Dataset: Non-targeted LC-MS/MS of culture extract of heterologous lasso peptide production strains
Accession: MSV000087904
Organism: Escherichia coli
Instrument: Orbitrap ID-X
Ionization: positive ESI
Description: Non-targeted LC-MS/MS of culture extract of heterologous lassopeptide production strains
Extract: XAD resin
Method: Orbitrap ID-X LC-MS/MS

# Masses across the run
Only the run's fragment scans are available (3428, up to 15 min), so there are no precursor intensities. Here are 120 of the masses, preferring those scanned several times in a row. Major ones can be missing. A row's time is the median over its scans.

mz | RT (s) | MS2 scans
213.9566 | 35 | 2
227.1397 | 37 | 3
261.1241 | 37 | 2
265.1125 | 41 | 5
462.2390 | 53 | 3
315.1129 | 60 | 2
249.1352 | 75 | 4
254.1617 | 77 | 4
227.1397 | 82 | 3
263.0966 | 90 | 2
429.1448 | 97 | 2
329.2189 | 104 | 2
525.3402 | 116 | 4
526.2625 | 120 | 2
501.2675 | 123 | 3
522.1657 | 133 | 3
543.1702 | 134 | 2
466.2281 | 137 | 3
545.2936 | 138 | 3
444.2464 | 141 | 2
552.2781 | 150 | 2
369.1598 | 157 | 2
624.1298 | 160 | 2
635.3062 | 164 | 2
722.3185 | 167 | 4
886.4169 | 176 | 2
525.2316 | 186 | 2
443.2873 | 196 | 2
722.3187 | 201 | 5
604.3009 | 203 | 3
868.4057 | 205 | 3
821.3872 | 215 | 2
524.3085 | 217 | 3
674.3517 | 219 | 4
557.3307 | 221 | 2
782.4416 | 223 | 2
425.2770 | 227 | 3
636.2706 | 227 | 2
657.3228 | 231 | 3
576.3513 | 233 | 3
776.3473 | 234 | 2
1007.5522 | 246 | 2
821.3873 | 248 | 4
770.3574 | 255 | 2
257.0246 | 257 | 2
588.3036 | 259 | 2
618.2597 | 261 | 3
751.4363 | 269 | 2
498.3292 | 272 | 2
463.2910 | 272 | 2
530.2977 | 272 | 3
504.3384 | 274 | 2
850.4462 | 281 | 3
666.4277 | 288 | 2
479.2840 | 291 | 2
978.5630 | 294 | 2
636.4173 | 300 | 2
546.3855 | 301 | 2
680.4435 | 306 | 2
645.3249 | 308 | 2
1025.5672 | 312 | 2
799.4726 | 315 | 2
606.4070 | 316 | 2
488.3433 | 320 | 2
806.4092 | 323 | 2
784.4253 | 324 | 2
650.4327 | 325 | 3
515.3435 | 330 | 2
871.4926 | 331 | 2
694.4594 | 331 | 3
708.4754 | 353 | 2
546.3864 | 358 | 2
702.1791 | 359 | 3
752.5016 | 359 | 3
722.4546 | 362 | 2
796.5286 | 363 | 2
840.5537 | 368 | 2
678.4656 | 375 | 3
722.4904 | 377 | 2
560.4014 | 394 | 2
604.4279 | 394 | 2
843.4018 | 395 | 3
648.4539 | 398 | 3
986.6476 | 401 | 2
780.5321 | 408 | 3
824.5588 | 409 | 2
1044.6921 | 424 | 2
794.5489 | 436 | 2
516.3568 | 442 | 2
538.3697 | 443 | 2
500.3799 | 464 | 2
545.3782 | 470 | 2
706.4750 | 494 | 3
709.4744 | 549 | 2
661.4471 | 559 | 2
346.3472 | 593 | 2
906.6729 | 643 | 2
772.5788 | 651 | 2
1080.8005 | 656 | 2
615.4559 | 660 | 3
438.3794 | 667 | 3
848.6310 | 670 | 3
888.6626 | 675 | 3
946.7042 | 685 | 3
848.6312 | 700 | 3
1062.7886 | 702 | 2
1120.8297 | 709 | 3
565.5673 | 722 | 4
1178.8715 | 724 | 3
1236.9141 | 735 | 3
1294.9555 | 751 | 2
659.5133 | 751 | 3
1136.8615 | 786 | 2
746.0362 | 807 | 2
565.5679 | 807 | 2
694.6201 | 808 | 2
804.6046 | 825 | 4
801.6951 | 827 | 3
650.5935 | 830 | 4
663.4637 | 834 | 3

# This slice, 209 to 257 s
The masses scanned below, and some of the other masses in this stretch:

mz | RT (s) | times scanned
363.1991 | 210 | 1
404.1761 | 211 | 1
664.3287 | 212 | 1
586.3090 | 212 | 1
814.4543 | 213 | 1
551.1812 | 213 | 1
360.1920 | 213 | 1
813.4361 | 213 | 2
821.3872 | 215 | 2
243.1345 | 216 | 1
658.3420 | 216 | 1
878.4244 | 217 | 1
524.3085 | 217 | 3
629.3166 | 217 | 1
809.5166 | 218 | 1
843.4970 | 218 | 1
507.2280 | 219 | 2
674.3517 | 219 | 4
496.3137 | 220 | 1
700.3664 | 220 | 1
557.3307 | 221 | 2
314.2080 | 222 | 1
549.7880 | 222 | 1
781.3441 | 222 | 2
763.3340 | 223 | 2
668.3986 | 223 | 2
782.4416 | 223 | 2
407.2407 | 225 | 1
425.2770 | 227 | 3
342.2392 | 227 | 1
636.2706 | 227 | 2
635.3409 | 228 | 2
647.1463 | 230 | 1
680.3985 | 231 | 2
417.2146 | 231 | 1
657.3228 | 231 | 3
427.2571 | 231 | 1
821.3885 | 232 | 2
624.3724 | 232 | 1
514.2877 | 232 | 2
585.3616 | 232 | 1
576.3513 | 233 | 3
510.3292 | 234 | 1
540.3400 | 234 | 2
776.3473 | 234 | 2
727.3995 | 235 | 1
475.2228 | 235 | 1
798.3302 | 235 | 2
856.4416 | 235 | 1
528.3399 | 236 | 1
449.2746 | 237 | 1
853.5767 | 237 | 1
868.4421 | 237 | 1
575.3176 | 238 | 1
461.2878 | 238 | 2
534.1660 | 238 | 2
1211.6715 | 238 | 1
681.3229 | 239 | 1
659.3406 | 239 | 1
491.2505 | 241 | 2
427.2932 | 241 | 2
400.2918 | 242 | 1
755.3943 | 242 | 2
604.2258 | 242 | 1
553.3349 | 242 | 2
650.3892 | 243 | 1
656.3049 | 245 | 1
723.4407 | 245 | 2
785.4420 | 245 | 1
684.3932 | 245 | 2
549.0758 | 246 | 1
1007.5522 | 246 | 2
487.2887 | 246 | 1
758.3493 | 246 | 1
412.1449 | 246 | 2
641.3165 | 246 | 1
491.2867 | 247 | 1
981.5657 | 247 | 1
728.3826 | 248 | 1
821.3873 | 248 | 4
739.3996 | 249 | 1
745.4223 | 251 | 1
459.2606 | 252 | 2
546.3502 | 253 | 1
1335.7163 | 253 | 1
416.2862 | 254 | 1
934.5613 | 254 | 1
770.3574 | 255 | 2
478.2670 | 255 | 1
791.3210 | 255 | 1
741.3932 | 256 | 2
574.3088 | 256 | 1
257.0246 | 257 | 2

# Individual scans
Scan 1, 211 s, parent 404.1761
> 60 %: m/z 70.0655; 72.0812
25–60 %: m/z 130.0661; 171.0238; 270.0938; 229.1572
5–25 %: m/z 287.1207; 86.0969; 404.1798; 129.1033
Small ions: 86.0969 C5H12N+, 72.0812 C4H10N+, 70.0655 C4H8N+.

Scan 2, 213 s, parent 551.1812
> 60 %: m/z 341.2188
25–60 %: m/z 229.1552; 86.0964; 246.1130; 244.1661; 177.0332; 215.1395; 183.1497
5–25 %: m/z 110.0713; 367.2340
Small ions: 110.0713 C5H8N3+, 86.0964 C5H12N+.

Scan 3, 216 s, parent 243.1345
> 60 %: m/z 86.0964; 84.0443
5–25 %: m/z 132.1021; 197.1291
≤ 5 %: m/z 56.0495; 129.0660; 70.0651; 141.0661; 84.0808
The ion is C11H19N2O4+. Likely class: Carboxylic acids and derivatives.
Peaks:
  m/z 84.0443 C4H6NO+
  m/z 86.0964 C5H12N+
  m/z 132.1021 C6H14NO2+
  m/z 197.1291 C10H17N2O2+

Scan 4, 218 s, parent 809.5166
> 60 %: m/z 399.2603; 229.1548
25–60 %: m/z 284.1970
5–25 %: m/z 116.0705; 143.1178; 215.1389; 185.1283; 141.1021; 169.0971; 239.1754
Small ions: 169.0971 C8H13N2O2+, 143.1178 C7H15N2O+, 141.1021 C7H13N2O+, 116.0705 C5H10NO2+.

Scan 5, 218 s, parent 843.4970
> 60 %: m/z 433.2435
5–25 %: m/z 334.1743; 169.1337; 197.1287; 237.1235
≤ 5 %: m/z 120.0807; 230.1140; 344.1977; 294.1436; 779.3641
Ion C40H68N8NaO10+, likely [2M+Na]+ of C20H34N4O5; structure open. This ion alone may not settle the call.
Peaks:
  m/z 169.1337 C9H17N2O+
  m/z 197.1287 C10H17N2O2+
  m/z 237.1235 C12H17N2O3+

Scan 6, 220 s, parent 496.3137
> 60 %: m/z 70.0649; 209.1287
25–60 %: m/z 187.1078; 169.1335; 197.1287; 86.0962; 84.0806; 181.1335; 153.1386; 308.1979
Best ion formula, uncertain: C24H42N5O6+.
Peaks:
  m/z 70.0649 C4H8N+
  m/z 84.0806 C5H10N+
  m/z 86.0962 C5H12N+
  m/z 153.1386 C9H17N2+
  m/z 169.1335 C9H17N2O+
  m/z 181.1335 C10H17N2O+
  m/z 187.1078 C8H15N2O3+
  m/z 197.1287 C10H17N2O2+
  m/z 209.1287 C11H17N2O2+
  m/z 308.1979 C16H26N3O3+

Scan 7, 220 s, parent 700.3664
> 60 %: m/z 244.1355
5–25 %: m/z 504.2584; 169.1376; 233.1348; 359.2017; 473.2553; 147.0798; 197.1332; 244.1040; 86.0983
Unassigned.

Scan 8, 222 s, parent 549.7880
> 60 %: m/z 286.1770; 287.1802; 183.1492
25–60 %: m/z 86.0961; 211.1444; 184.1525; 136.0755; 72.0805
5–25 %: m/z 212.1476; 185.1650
Small ions: 136.0755 C8H10NO+, 86.0961 C5H12N+, 72.0805 C4H10N+.

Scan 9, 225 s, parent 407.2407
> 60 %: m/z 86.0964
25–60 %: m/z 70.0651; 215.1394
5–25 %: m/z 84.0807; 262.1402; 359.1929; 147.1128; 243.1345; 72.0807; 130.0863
Ranked ion formulas (unconfirmed): C18H35N2O8+, score 0.12. Small ions: 147.1128 C6H15N2O2+, 130.0863 C6H12NO2+, 86.0964 C5H12N+, 84.0807 C5H10N+, 72.0807 C4H10N+, 70.0651 C4H8N+.

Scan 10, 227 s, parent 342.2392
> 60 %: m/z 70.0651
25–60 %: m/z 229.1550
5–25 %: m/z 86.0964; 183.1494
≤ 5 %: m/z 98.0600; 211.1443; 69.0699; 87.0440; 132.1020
diprotin A, C17H31N3O4, [M+H]+, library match (level 2). SMILES C(=O)(NC(C(=O)O)C(C)CC)C1CCCN1C(=O)C(N)C(C)CC A positional isomer or stereoisomer could give the same spectrum. (Organic acids and derivatives > Carboxylic acids and derivatives).
Peaks:
  m/z 69.0699 C5H9+
  m/z 70.0651 C4H8N+
  m/z 86.0964 C5H12N+
  m/z 98.0600 C5H8NO+
  m/z 132.1020 C6H14NO2+
  m/z 183.1494 C10H19N2O+
  m/z 211.1443 C11H19N2O2+
  m/z 229.1550 C11H21N2O3+

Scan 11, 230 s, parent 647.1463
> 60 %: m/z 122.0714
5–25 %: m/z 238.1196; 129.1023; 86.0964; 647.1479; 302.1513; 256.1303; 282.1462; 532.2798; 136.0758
Ranked ion formulas (unconfirmed): C21H28N8O14P+, score 0.32. Small ions: 136.0758 C8H10NO+, 129.1023 C6H13N2O+, 122.0714 C6H8N3+, 86.0964 C5H12N+.

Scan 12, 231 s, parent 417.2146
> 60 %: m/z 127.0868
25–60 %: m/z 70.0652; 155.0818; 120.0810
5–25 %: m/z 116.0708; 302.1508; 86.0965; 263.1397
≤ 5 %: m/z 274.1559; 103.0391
Ion C21H29N4O5+, likely [M+H]+ of C21H28N4O5; structure open. Likely class: Polypeptides.
Candidates for C21H28N4O5 [M+H]+, with the chance of each:
  NCC(=O)N1CCCC1C(=O)NC(Cc1ccccc1)C(=O)N1CCCC1C(=O)O (in silico) 0.21
  something else 0.79
Peaks:
  m/z 70.0652 C4H8N+
  m/z 86.0965 C5H12N+
  m/z 116.0708 C5H10NO2+
  m/z 120.0810 C8H10N+
  m/z 127.0868 C6H11N2O+
  m/z 155.0818 C7H11N2O2+
  m/z 263.1397 C14H19N2O3+
  m/z 274.1559 C15H20N3O2+
  m/z 302.1508 C16H20N3O3+

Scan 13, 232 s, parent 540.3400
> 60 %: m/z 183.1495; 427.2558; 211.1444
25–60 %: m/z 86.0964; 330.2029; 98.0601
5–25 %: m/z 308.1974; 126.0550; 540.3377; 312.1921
Ion C26H46N5O7+, likely [M+H]+ of C26H45N5O7; structure open. Likely class: Polypeptides.
Candidates for C26H45N5O7 [M+H]+, with the chance of each:
  CCC(C)C(N)C(=O)N1CCCC1C(=O)N1CCCC1C(=O)NC(CC(C)C)C(=O)NC(C(=O)O)C(C)O 0.46
  CCC(C)C(N)C(=O)N1CCCC1C(=O)N1CCCC1C(=O)NC(C(=O)NC(C(=O)O)C(C)O)C(C)CC (in silico) 0.04
  CC(C)CC(N)C(=O)N1CCCC1C(=O)N1CCCC1C(=O)NC(CC(C)C)C(=O)NC(C(=O)O)C(C)O (in silico) 0.03
  something else 0.47
Peaks:
  m/z 86.0964 C5H12N+
  m/z 98.0601 C5H8NO+
  m/z 126.0550 C6H8NO2+
  m/z 183.1495 C10H19N2O+
  m/z 211.1444 C11H19N2O2+
  m/z 308.1974 C16H26N3O3+
  m/z 312.1921 C15H26N3O4+
  m/z 330.2029 C15H28N3O5+
  m/z 427.2558 C20H35N4O6+
  m/z 540.3377 C26H46N5O7+ (precursor)

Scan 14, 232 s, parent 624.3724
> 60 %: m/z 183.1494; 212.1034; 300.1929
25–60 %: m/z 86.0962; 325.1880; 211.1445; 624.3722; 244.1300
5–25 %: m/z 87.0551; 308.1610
Ion C29H50N7O8+, likely [M+H]+ of C29H49N7O8; structure open. Likely class: Polypeptides.
Peaks:
  m/z 86.0962 C5H12N+
  m/z 87.0551 C3H7N2O+
  m/z 183.1494 C10H19N2O+
  m/z 211.1445 C11H19N2O2+
  m/z 212.1034 C9H14N3O3+
  m/z 325.1880 C15H25N4O4+
  m/z 624.3722 C29H50N7O8+ (precursor)

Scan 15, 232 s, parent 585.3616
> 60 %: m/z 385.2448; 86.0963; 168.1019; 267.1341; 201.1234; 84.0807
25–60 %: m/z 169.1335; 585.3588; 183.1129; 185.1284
Ion C27H49N6O8+, likely [M+H]+ of C27H48N6O8; structure open. Likely class: Macrolactams.
Peaks:
  m/z 84.0807 C5H10N+
  m/z 86.0963 C5H12N+
  m/z 168.1019 C9H14NO2+
  m/z 169.1335 C9H17N2O+
  m/z 183.1129 C9H15N2O2+
  m/z 185.1284 C9H17N2O2+
  m/z 201.1234 C9H17N2O3+
  m/z 267.1341 C13H19N2O4+
  m/z 385.2448 C18H33N4O5+
  m/z 585.3588 C27H49N6O8+ (precursor)

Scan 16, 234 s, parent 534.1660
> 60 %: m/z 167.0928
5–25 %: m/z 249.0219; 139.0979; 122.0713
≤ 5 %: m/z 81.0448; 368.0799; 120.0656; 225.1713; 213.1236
Ranked ion formulas (unconfirmed): C23H28N5O8S+, score 0.12. Small ions: 167.0928 C7H11N4O+, 139.0979 C6H11N4+, 122.0713 C6H8N3+.

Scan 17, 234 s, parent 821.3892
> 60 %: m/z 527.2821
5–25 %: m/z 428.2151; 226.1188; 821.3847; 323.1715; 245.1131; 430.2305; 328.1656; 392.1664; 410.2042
Best ion formula, uncertain: C37H57N8O11S+. A better scan would help confirm this.
Peaks:
  m/z 226.1188 C10H16N3O3+
  m/z 410.2042 C18H28N5O6+
  m/z 821.3847 C37H57N8O11S+ (precursor)

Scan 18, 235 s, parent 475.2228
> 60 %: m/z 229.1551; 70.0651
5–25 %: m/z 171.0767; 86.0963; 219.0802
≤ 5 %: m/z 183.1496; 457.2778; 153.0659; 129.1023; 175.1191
The ion is C20H35N4O7S+.
Peaks:
  m/z 70.0651 C4H8N+
  m/z 86.0963 C5H12N+
  m/z 171.0767 C7H11N2O3+
  m/z 183.1496 C10H19N2O+
  m/z 229.1551 C11H21N2O3+

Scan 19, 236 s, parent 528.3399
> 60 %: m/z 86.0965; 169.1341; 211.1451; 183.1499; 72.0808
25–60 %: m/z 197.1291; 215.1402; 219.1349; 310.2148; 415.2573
The ion is C25H46N5O7+. This ion alone may not settle the call.
Peaks:
  m/z 72.0808 C4H10N+
  m/z 86.0965 C5H12N+
  m/z 169.1341 C9H17N2O+
  m/z 183.1499 C10H19N2O+
  m/z 197.1291 C10H17N2O2+
  m/z 211.1451 C11H19N2O2+
  m/z 219.1349 C9H19N2O4+
  m/z 310.2148 C18H30O4+•

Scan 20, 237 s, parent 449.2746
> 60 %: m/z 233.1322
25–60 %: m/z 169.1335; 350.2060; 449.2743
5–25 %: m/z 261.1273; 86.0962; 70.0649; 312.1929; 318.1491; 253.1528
Ion C21H38N4NaO5+, likely [M+Na]+ of C21H38N4O5; structure open.
Peaks:
  m/z 70.0649 C4H8N+
  m/z 86.0962 C5H12N+
  m/z 169.1335 C9H17N2O+
  m/z 233.1322 C18H17+
  m/z 253.1528 C11H22N2NaO3+
  m/z 350.2060 C16H29N3NaO4+
  m/z 449.2743 C21H38N4NaO5+ (precursor)

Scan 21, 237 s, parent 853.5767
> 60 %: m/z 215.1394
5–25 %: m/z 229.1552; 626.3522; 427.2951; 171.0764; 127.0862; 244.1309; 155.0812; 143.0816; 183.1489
Ion C42H77N8O10+, likely [2M+H]+ of C21H38N4O5; structure open. This ion alone may not settle the call.
Peaks:
  m/z 127.0862 C6H11N2O+
  m/z 143.0816 C6H11N2O2+
  m/z 155.0812 C7H11N2O2+
  m/z 171.0764 C7H11N2O3+
  m/z 183.1489 C10H19N2O+
  m/z 215.1394 C10H19N2O3+
  m/z 229.1552 C11H21N2O3+
  m/z 244.1309 C11H14N7+
  m/z 427.2951 C26H39N2O3+
  m/z 626.3522 C28H48N7O9+

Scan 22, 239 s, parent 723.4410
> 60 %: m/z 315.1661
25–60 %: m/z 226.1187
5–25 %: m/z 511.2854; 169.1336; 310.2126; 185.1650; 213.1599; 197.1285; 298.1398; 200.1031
Best ion formula, uncertain: C34H59N8O9+. A better scan would help confirm this.
Peaks:
  m/z 169.1336 C9H17N2O+
  m/z 185.1650 C10H21N2O+
  m/z 197.1285 C10H17N2O2+
  m/z 200.1031 C8H14N3O3+
  m/z 213.1599 C11H21N2O2+
  m/z 226.1187 C10H16N3O3+
  m/z 298.1398 C13H20N3O5+
  m/z 310.2126 C16H28N3O3+
  m/z 511.2854 C18H39N8O9+

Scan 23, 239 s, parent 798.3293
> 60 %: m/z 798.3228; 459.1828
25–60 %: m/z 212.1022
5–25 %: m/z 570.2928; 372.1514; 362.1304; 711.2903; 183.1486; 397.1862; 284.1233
No confident match or formula.

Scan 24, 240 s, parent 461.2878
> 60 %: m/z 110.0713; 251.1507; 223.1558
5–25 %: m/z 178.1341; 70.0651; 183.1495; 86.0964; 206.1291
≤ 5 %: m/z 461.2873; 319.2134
Ranked ion formulas (unconfirmed): C23H37N6O4+, score 0.17. Small ions: 110.0713 C5H8N3+, 86.0964 C5H12N+, 70.0651 C4H8N+.

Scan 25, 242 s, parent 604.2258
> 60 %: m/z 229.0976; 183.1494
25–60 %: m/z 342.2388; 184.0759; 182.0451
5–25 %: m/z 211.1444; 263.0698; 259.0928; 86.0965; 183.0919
Small ions: 86.0965 C5H12N+.

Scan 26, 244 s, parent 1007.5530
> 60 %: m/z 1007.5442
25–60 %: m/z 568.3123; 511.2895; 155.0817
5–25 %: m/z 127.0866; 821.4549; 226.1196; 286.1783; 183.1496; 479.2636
Small ions: 155.0817 C7H11N2O2+, 127.0866 C6H11N2O+.

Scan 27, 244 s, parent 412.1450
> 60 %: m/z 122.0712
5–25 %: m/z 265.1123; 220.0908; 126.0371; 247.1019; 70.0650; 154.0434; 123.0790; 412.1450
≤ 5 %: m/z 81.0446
Ranked ion formulas (unconfirmed): C20H22N5O3S+, score 0.71. Top candidate: [M+H]+ of C20H21N5O3S. If C20H22N5O3S+: fragment formulas: 265.1123 C12H17N4OS+, 247.1019 C12H15N4S+, 220.0908 C11H14N3S+, 154.0434 C6H8N3S+, 126.0371 C6H8NS+, 122.0712 C6H8N3+, 81.0446 C4H5N2+, 70.0650 C4H8N+.

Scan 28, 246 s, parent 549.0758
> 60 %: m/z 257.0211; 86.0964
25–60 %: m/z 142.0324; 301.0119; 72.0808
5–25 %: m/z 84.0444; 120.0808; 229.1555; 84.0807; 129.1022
Small ions: 129.1022 C6H13N2O+, 120.0808 C8H10N+, 86.0964 C5H12N+, 84.0807 C5H10N+, 84.0444 C4H6NO+, 72.0808 C4H10N+.

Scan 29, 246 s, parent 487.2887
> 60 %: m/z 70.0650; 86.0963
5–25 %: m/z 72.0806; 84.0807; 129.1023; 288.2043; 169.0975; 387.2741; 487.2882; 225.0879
Ranked ion formulas (unconfirmed): C21H39N6O7+, score 0.10. Small ions: 169.0975 C8H13N2O2+, 129.1023 C6H13N2O+, 86.0963 C5H12N+, 84.0807 C5H10N+, 72.0806 C4H10N+, 70.0650 C4H8N+.

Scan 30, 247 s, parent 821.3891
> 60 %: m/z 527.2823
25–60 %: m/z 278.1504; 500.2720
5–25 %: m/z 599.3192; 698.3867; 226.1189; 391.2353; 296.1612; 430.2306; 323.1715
Ion C37H57N8O11S+, likely [M+H]+ of C37H56N8O11S; structure open. A better scan would help confirm this.
Candidates for C37H56N8O11S [M+H]+, with the chance of each:
  CC(C)C(NC(=O)C(CO)NC(=O)C(CCC(N)=O)NC(=O)C1CCCN1C(=O)C1CCCN1C(=O)C(Cc1ccccc1)NC(=O)C(N)CCS(C)=O)C(=O)O (in silico) 0.10
  something else 0.90
Peaks:
  m/z 226.1189 C10H16N3O3+
  m/z 278.1504 C14H20N3O3+
  m/z 698.3867 C35H52N7O8+

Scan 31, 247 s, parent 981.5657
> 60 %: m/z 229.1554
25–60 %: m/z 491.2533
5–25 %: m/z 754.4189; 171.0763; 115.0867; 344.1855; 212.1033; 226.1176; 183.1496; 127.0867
Best ion formula, uncertain: C50H77N8O12+. This ion alone may not settle the call.
Peaks:
  m/z 115.0867 C5H11N2O+
  m/z 127.0867 C6H11N2O+
  m/z 171.0763 C7H11N2O3+
  m/z 183.1496 C10H19N2O+
  m/z 212.1033 C9H14N3O3+
  m/z 226.1176 C8H14N6O2+•
  m/z 229.1554 C11H21N2O3+
  m/z 344.1855 C20H26NO4+

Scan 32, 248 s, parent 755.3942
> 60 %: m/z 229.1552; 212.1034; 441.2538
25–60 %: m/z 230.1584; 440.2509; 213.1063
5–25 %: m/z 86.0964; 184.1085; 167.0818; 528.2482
Ion C33H55N8O12+, likely [M+H]+ of C33H54N8O12; structure open.
Peaks:
  m/z 86.0964 C5H12N+
  m/z 167.0818 C8H11N2O2+
  m/z 184.1085 C8H14N3O2+
  m/z 212.1034 C9H14N3O3+
  m/z 229.1552 C11H21N2O3+

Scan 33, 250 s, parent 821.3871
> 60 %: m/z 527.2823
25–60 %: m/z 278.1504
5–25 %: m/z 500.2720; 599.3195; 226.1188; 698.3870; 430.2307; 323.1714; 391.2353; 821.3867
Best ion formula, uncertain: C37H57N8O11S+. A better scan would help confirm this.
Peaks:
  m/z 226.1188 C10H16N3O3+
  m/z 278.1504 C14H20N3O3+
  m/z 698.3870 C35H52N7O8+
  m/z 821.3867 C37H57N8O11S+ (precursor)

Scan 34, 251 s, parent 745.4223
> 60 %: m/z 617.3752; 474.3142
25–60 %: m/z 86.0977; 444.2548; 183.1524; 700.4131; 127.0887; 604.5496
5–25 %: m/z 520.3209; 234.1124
Ion C34H58N8NaO9+, likely [M+Na]+ of C34H58N8O9; structure open. This ion alone may not settle the call.
Peaks:
  m/z 234.1124 C13H16NO3+
  m/z 444.2548 C16H35N7NaO6+

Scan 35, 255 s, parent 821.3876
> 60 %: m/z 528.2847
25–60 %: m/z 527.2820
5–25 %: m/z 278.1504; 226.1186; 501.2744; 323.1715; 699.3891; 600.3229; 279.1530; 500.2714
Best ion formula, uncertain: C37H57N8O11S+. A better scan would help confirm this.
Peaks:
  m/z 226.1186 C10H16N3O3+
  m/z 278.1504 C14H20N3O3+

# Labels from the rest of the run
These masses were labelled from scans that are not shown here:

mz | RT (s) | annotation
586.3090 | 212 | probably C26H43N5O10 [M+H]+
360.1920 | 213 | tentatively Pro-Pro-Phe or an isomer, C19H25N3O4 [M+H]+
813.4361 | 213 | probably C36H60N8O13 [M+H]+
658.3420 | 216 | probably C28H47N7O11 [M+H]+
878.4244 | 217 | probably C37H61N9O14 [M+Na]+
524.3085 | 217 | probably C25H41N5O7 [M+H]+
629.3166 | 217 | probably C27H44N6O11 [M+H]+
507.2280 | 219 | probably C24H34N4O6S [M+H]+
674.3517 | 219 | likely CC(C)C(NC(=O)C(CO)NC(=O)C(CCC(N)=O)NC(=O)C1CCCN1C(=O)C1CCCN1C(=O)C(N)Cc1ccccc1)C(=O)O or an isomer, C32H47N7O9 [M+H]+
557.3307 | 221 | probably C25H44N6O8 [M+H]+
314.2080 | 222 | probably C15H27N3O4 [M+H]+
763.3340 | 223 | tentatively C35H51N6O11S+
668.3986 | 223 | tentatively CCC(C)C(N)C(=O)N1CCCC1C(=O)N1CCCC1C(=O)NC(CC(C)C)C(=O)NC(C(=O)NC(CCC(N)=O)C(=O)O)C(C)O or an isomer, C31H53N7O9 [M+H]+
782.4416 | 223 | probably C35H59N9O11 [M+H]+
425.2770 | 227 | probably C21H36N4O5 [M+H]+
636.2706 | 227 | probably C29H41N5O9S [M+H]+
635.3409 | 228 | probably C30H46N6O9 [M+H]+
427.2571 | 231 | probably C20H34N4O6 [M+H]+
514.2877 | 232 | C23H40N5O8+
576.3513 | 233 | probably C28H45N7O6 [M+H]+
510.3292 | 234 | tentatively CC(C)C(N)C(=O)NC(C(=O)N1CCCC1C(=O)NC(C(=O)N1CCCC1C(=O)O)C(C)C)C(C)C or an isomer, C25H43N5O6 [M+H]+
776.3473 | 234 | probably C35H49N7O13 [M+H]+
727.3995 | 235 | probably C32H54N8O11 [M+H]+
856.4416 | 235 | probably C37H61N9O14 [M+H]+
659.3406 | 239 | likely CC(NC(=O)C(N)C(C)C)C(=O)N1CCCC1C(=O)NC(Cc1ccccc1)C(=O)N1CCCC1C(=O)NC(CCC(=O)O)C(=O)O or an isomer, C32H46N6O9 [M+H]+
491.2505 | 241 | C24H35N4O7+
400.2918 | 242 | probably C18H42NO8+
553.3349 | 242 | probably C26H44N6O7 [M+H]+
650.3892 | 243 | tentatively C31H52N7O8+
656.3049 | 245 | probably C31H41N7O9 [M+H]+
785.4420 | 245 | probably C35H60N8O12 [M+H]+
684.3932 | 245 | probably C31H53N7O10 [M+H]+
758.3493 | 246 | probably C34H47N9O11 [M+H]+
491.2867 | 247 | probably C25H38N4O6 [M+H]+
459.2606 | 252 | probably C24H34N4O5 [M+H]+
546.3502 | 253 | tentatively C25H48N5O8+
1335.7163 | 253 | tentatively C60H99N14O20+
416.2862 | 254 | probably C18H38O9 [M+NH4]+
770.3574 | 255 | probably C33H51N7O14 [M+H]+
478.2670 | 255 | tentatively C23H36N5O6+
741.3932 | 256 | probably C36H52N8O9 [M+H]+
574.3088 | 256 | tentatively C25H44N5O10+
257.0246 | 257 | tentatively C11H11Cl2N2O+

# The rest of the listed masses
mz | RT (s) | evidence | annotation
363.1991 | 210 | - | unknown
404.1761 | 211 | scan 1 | unknown
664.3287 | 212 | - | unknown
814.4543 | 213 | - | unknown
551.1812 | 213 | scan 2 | unknown
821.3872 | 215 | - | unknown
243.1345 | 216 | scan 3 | C11H19N2O4+
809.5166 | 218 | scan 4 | unknown
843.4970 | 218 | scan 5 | probably C20H34N4O5 [2M+Na]+
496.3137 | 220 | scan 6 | tentatively C24H42N5O6+
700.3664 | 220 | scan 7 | unknown
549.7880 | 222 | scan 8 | unknown
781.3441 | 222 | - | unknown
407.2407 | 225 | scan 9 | unknown
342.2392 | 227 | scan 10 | putatively diprotin A or an isomer, C17H31N3O4 [M+H]+
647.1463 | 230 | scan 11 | unknown
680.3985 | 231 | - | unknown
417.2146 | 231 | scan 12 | probably C21H28N4O5 [M+H]+
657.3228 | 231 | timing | probably [M+Na]+ of the molecule that gives 635.3409 (C30H46N6O9)
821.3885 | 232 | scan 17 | tentatively C37H57N8O11S+
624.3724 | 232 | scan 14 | probably C29H49N7O8 [M+H]+
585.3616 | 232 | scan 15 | probably C27H48N6O8 [M+H]+
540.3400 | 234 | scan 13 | probably C26H45N5O7 [M+H]+
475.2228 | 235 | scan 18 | C20H35N4O7S+
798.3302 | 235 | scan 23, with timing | probably [M+Na]+ of the molecule that gives 776.3473 (C35H49N7O13)
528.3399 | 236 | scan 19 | probably C25H46N5O7+
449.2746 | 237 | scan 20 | probably C21H38N4O5 [M+Na]+
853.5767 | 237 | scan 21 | probably C21H38N4O5 [2M+H]+
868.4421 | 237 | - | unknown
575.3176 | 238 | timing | probably [M+Na]+ of the molecule that gives 553.3349 (C26H44N6O7)
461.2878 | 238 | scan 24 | unknown
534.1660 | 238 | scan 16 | unknown
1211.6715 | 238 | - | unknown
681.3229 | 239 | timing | probably [M+Na]+ of the molecule that gives 659.3406 (C32H46N6O9)
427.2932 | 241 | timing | probably [M+H]+ of the molecule that gives 449.2746 (C21H38N4O5)
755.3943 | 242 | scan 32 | probably C33H54N8O12 [M+H]+
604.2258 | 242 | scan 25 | unknown
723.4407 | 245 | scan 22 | tentatively C34H59N8O9+
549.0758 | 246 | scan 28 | unknown
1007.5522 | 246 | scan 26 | unknown
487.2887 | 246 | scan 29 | unknown
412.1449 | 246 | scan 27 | unknown
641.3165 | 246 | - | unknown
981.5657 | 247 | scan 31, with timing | probably [2M+H]+ of the molecule that gives 491.2867 (C25H38N4O6)
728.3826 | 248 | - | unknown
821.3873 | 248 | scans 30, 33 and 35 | probably C37H56N8O11S [M+H]+
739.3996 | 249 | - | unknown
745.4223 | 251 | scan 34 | probably C34H58N8O9 [M+Na]+
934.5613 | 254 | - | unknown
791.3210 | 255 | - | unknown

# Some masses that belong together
- At 228 s, 2 masses probably come from one molecule, C30H46N6O9: 635.3409 [M+H]+ and 657.3228 [M+Na]+.
- At 234 s, 2 masses probably come from one molecule, C35H49N7O13: 776.3473 [M+H]+ and 798.3302 [M+Na]+.
- At 237 s, 2 masses probably come from one molecule, C21H38N4O5: 449.2746 [M+Na]+ and 427.2932 [M+H]+.
- At 239 s, 2 masses probably come from one molecule, likely CC(NC(=O)C(N)C(C)C)C(=O)N1CCCC1C(=O)NC(Cc1ccccc1)C(=O)N1CCCC1C(=O)NC(CCC(=O)O)C(=O)O or an isomer (C32H46N6O9): 659.3406 [M+H]+ and 681.3229 [M+Na]+.
- At 242 s, 2 masses probably come from one molecule, C26H44N6O7: 553.3349 [M+H]+ and 575.3176 [M+Na]+.
- At 247 s, 2 masses probably come from one molecule, C25H38N4O6: 491.2867 [M+H]+ and 981.5657 [2M+H]+.